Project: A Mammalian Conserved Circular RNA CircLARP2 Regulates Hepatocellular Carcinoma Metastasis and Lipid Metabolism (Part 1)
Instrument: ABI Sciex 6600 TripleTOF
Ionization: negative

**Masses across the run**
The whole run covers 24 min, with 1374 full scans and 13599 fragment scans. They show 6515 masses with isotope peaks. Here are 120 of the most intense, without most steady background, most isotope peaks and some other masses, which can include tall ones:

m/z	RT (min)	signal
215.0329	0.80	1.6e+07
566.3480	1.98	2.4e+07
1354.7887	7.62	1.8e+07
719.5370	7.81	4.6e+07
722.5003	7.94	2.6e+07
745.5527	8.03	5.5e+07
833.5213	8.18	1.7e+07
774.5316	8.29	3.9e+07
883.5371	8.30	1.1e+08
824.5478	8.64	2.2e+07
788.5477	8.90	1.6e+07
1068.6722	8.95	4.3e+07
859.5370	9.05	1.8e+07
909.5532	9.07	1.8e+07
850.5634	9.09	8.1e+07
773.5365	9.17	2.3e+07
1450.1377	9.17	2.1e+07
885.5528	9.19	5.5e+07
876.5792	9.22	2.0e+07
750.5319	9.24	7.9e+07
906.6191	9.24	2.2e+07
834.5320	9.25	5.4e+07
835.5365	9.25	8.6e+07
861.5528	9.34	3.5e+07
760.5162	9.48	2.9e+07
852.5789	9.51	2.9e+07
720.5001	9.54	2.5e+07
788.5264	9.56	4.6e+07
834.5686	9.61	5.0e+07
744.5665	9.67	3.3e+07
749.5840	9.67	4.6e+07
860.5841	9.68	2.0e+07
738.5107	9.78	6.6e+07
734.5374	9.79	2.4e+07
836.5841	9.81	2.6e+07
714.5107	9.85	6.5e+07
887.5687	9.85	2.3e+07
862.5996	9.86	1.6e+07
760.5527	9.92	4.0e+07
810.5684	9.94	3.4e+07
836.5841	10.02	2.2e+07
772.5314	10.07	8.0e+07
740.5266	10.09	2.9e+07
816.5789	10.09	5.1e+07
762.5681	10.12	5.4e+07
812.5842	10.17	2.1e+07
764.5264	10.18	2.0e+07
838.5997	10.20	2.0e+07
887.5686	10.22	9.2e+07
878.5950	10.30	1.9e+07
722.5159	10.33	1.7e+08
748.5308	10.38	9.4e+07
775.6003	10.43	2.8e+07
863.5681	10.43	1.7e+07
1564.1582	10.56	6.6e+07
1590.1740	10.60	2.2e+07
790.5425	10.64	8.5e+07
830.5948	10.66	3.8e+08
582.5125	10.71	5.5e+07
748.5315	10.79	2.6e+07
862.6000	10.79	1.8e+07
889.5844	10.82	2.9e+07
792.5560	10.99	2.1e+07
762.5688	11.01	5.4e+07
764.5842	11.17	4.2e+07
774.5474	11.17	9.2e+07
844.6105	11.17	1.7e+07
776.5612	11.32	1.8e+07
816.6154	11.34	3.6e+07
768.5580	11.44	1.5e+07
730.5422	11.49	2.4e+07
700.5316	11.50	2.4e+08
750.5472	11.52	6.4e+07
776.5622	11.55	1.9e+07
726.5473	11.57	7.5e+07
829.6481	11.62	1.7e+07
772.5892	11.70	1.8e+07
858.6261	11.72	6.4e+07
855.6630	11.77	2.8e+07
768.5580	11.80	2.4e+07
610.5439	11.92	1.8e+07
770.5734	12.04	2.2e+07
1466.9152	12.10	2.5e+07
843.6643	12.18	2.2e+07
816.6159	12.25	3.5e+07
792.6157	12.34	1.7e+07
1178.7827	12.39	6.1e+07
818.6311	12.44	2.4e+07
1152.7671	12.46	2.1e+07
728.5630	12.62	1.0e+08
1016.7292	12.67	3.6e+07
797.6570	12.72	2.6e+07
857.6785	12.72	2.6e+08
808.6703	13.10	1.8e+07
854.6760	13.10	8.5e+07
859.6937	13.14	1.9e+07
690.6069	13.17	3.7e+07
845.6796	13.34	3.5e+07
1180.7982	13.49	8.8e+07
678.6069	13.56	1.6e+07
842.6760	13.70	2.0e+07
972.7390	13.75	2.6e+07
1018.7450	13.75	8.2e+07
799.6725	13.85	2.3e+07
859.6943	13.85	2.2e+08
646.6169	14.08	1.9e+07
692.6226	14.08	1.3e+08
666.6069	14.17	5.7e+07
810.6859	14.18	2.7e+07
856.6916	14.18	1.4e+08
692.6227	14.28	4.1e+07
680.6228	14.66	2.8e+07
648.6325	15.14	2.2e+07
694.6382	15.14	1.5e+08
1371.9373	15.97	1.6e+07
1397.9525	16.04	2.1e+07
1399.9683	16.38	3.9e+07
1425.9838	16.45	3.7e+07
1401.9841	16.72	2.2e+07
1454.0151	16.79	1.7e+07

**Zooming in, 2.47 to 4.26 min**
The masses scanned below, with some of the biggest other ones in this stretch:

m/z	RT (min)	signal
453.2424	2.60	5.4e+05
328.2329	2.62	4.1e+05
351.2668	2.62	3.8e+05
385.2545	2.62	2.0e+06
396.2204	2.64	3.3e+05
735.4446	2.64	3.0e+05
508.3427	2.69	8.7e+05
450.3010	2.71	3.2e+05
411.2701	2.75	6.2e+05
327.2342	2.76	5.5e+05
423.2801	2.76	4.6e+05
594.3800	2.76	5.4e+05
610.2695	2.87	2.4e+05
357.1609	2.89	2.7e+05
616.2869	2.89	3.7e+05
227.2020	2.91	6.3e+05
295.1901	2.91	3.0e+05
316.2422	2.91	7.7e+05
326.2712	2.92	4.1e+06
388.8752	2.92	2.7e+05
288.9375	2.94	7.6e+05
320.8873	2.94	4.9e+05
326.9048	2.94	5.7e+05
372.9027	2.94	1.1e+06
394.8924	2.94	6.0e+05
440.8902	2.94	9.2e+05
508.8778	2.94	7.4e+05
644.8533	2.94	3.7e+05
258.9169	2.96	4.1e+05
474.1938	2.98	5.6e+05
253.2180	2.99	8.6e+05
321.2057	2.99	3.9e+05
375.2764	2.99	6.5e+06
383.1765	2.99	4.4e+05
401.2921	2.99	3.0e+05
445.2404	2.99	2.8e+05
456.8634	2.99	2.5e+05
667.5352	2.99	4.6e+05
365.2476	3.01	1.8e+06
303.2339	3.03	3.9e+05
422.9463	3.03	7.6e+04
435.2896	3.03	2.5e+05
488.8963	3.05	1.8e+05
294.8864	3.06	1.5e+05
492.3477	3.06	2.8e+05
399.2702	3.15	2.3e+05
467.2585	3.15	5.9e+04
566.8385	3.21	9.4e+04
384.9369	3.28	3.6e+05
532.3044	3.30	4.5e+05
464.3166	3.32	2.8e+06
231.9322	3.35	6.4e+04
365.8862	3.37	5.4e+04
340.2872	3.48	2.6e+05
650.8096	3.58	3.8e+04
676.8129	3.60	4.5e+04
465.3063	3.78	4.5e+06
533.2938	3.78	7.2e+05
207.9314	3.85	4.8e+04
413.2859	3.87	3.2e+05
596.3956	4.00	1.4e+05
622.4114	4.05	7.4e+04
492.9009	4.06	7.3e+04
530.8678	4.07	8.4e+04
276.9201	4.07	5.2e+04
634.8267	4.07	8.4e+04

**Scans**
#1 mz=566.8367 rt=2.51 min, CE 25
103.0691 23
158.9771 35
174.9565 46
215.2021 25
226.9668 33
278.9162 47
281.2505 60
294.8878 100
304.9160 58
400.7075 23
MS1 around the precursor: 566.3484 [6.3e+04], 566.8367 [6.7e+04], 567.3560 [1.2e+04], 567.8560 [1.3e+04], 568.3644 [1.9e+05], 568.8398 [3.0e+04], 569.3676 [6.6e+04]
Likely inorganic or metal-containing ion.

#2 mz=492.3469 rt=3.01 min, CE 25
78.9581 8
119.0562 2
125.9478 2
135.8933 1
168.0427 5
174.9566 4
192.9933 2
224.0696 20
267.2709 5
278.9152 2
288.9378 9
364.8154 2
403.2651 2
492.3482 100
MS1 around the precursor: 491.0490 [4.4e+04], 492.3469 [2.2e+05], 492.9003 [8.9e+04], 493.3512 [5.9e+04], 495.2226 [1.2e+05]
Ion formula C25H51NO6P-; adduct and structure open.
Annotated peaks: m/z 492.3482 C25H51NO6P- precursor; m/z 267.2709 C18H35O-; m/z 224.0696 C7H15NO5P-; m/z 168.0427 C4H11NO4P-

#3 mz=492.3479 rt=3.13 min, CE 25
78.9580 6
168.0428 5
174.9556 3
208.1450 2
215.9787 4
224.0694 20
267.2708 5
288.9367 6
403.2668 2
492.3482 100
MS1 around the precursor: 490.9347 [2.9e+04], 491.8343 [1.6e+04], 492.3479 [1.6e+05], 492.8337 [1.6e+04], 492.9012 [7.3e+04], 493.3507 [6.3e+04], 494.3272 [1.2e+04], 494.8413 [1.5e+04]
Ion formula C25H51NO6P-; adduct and structure open.
Annotated peaks: m/z 492.3482 C25H51NO6P- precursor; m/z 267.2708 C18H35O-; m/z 224.0694 C7H15NO5P-; m/z 168.0428 C4H11NO4P-

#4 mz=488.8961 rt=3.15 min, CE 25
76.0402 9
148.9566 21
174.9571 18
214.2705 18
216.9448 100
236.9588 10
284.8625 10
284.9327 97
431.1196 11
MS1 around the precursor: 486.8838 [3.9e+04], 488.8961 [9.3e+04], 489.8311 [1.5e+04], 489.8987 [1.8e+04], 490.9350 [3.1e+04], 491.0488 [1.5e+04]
Likely inorganic or metal-containing ion.

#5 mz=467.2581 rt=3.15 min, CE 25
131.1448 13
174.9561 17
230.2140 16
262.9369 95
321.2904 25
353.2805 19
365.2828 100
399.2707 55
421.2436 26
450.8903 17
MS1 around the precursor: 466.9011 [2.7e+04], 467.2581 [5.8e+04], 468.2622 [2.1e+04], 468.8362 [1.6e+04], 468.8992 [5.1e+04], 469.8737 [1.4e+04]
Tentative composition C22H40N2NaO5S-. Another ion of the same compound would help confirm this.
Annotated peaks: m/z 399.2707 C21H39N2O3S- (CHNaO2 lost); m/z 365.2828 C21H37N2O3- (CH3NaO2S lost); m/z 353.2805 C18H38N2NaO3- (C4H2O2S lost); m/z 321.2904 C18H38N2NaO- (C4H2O4S lost); m/z 230.2140 C13H28NO2-; m/z 131.1448 C8H19O-

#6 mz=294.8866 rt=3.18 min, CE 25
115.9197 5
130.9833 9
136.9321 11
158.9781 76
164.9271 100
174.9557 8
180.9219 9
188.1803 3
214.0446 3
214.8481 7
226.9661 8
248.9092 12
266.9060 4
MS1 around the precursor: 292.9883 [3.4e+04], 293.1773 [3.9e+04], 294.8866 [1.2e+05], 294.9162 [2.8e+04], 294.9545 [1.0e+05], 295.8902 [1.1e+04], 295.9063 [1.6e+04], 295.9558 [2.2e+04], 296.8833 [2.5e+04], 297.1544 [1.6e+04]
Likely inorganic or metal-containing ion. The spectrum may be mixed.

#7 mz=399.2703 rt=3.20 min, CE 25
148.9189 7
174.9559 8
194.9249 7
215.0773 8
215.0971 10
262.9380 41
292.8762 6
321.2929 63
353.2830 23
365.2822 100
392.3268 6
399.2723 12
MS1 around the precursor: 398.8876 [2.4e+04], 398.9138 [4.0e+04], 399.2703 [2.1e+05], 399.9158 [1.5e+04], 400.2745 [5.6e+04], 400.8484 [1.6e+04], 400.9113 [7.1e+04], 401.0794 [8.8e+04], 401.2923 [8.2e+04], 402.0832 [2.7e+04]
Ion C21H39N2O3S-, likely [M-H]- of C21H40N2O3S; structure open.
Annotated peaks: m/z 399.2723 C21H39N2O3S- precursor; m/z 365.2822 C21H37N2O3- (H2S lost); m/z 353.2830 C20H37N2O3- (CH2S lost); m/z 321.2929 C20H37N2O- (CH2O2S lost)

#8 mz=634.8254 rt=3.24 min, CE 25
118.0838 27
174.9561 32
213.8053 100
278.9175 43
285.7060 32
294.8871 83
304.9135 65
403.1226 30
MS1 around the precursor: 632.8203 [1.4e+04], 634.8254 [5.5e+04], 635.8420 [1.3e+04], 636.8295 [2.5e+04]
Likely inorganic or metal-containing ion.

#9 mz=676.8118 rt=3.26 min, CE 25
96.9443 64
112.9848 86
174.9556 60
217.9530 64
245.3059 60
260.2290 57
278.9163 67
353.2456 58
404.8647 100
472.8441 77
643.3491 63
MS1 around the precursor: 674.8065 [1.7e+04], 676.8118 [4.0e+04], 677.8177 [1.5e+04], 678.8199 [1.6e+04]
Likely inorganic or metal-containing ion.

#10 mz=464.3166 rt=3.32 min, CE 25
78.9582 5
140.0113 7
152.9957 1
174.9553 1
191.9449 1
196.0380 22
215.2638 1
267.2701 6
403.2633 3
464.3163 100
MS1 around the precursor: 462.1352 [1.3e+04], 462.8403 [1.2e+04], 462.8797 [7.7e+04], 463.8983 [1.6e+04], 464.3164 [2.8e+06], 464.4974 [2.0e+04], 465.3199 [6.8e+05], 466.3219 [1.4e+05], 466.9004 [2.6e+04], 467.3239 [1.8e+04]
Ion formula C23H47NO6P-; adduct and structure open. Class: Glycerophospholipids.
Annotated peaks: m/z 464.3163 C23H47NO6P- precursor; m/z 403.2633 C21H40O5P- (C2H7NO lost); m/z 267.2701 C18H35O- (C5H12NO5P lost); m/z 196.0380 C5H11NO5P-; m/z 140.0113 C2H7NO4P-

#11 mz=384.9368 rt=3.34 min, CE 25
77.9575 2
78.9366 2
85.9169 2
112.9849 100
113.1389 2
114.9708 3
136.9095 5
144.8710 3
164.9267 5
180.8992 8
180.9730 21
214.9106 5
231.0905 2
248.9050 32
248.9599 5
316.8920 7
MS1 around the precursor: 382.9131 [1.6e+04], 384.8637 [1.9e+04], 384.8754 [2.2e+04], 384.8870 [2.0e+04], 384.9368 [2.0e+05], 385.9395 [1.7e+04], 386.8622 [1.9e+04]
Likely inorganic or metal-containing ion.

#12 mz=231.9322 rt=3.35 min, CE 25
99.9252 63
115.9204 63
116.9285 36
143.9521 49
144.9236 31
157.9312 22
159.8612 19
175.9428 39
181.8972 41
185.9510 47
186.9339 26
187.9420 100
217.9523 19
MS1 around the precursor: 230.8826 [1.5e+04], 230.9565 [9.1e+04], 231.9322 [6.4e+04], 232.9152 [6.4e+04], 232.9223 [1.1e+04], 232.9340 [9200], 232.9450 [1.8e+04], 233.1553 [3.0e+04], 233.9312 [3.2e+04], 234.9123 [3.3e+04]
Likely inorganic or metal-containing ion.

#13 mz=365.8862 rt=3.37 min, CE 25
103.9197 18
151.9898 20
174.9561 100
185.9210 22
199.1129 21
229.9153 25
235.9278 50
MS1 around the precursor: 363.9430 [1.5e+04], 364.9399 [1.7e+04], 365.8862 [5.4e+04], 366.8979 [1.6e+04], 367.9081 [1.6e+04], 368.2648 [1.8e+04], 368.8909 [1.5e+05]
Likely inorganic or metal-containing ion.

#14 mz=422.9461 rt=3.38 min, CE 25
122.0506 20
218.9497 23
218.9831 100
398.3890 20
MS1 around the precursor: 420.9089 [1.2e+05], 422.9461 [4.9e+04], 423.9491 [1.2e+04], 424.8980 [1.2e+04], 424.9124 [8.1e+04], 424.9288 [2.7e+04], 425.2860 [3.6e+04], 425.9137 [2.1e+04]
Likely inorganic or metal-containing ion.

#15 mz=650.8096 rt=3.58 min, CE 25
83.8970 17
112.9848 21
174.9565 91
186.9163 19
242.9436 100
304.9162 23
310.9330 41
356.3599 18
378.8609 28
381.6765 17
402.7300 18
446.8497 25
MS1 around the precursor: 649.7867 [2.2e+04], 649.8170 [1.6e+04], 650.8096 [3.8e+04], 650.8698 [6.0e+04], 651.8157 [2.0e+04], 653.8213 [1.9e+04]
Likely inorganic or metal-containing ion. The spectrum may be mixed.

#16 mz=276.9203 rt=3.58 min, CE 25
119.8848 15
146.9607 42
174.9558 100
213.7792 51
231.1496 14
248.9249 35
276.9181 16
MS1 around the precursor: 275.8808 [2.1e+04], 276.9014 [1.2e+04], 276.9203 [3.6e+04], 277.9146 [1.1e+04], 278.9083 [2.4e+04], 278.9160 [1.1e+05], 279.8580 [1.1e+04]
Likely inorganic or metal-containing ion.

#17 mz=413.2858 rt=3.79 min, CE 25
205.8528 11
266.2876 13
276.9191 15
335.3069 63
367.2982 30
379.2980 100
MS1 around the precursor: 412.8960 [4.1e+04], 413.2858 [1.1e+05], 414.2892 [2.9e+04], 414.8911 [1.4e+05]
Ion C22H41N2O3S-, likely [M-H]- of C22H42N2O3S; structure open. Class: Carboxylic acids and derivatives.
Annotated peaks: m/z 379.2980 C22H39N2O3- (H2S lost); m/z 367.2982 C21H39N2O3- (CH2S lost); m/z 335.3069 C21H39N2O- (CH2O2S lost)

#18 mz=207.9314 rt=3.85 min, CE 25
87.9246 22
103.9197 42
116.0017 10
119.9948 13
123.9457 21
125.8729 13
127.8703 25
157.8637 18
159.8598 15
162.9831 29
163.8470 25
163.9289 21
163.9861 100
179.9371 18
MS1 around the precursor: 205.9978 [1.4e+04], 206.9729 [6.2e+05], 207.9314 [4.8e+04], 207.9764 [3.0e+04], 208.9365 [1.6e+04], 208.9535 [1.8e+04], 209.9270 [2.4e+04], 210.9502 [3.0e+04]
Likely inorganic or metal-containing ion.

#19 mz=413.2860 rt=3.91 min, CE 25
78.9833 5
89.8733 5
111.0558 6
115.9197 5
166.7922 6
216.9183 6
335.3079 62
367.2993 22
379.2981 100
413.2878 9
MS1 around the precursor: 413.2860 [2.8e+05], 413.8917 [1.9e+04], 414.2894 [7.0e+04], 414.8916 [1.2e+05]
Ion C22H41N2O3S-, likely [M-H]- of C22H42N2O3S; structure open. Class: Carboxylic acids and derivatives.
Annotated peaks: m/z 413.2878 C22H41N2O3S- precursor; m/z 379.2981 C22H39N2O3- (H2S lost); m/z 335.3079 C21H39N2O- (CH2O2S lost); m/z 111.0558 C5H7N2O-

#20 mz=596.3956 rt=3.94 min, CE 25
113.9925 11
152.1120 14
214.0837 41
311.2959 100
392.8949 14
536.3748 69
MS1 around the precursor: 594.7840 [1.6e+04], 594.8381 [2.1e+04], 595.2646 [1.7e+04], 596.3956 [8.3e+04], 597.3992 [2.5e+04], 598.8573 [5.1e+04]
LPC 20:0, C28H58NO7P, [M+HCOO]-; lysophosphatidylcholine by its class-specific fragments.
Annotated peaks: m/z 536.3748 C27H55NO7P- (C2H4O2 lost); m/z 311.2959 C20H39O2-

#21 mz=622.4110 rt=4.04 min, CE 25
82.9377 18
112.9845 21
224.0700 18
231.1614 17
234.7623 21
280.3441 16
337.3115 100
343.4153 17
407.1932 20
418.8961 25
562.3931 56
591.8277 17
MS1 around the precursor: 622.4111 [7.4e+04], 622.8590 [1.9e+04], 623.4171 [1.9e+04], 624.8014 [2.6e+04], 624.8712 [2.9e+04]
Tentatively the lipid LPC 22:1 (C30H60NO7P, [M+HCOO]-).

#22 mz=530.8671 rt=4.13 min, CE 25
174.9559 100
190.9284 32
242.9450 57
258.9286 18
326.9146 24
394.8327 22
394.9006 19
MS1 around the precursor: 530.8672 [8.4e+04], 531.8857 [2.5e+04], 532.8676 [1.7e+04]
Likely inorganic or metal-containing ion.

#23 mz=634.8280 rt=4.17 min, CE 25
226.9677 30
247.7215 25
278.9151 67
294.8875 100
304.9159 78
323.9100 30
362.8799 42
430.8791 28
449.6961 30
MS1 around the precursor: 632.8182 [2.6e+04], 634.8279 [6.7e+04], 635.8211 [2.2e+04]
Likely inorganic or metal-containing ion.

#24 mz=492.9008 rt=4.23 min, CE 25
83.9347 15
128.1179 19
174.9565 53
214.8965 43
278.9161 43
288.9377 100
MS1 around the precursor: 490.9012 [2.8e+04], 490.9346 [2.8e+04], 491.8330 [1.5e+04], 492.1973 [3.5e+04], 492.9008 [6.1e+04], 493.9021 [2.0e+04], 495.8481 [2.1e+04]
Likely inorganic or metal-containing ion.

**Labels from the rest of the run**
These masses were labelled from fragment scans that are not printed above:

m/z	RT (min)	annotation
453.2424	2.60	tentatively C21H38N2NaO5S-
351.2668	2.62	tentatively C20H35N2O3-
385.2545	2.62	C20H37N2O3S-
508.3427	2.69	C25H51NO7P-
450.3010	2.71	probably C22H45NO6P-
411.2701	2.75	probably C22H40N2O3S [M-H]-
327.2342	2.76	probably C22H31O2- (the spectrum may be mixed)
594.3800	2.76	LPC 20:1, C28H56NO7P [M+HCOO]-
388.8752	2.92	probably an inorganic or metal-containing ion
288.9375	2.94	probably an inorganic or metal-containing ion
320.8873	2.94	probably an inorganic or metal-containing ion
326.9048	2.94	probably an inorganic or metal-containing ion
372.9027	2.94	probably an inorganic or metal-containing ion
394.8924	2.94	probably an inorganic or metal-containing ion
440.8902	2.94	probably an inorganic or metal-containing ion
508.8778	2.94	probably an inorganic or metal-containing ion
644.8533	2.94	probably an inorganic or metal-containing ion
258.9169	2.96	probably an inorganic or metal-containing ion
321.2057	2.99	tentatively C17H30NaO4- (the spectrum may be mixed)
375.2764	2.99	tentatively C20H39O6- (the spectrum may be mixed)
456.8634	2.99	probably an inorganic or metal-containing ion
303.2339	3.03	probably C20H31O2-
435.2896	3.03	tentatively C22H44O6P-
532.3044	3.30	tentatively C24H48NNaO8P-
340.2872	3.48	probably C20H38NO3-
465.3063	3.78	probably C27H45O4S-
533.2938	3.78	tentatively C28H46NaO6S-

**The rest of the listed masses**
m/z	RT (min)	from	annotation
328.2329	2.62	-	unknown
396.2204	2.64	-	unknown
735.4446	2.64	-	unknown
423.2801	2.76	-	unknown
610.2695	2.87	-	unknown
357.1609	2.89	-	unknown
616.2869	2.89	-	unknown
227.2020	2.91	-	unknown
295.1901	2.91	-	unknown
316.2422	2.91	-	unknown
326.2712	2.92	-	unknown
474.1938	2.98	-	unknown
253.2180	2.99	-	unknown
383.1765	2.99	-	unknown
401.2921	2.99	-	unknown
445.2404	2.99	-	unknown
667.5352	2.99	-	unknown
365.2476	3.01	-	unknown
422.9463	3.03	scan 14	probably an inorganic or metal-containing ion
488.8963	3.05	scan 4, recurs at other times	probably an inorganic or metal-containing ion (perhaps background, or a peak's tail)
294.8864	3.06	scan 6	probably an inorganic or metal-containing ion
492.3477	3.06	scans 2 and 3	C25H51NO6P-
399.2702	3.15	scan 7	probably C21H40N2O3S [M-H]-
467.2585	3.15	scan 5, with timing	probably [M-H+HCOONa]- of the molecule that gives 399.2702 (C21H40N2O3S)
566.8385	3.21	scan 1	probably an inorganic or metal-containing ion
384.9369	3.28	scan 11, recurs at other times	probably an inorganic or metal-containing ion (perhaps background, or a peak's tail)
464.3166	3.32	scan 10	C23H47NO6P-
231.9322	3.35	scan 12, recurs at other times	probably an inorganic or metal-containing ion (perhaps background, or a peak's tail)
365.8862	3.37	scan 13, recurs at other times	probably an inorganic or metal-containing ion (perhaps background, or a peak's tail)
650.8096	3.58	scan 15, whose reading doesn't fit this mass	unknown
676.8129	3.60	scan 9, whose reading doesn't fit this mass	unknown
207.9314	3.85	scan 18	probably an inorganic or metal-containing ion
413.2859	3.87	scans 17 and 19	probably C22H42N2O3S [M-H]-
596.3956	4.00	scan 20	LPC 20:0, C28H58NO7P [M+HCOO]-
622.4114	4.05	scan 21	tentatively LPC 22:1, C30H60NO7P [M+HCOO]-
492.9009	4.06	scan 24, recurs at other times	probably an inorganic or metal-containing ion (perhaps background, or a peak's tail)
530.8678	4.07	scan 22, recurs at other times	probably an inorganic or metal-containing ion (perhaps background, or a peak's tail)
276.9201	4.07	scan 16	probably an inorganic or metal-containing ion
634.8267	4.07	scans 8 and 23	probably an inorganic or metal-containing ion

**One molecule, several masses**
- At 3.15 min, 2 masses probably come from one molecule, C21H40N2O3S: 399.2702 [M-H]- and 467.2585 [M-H+HCOONa]-.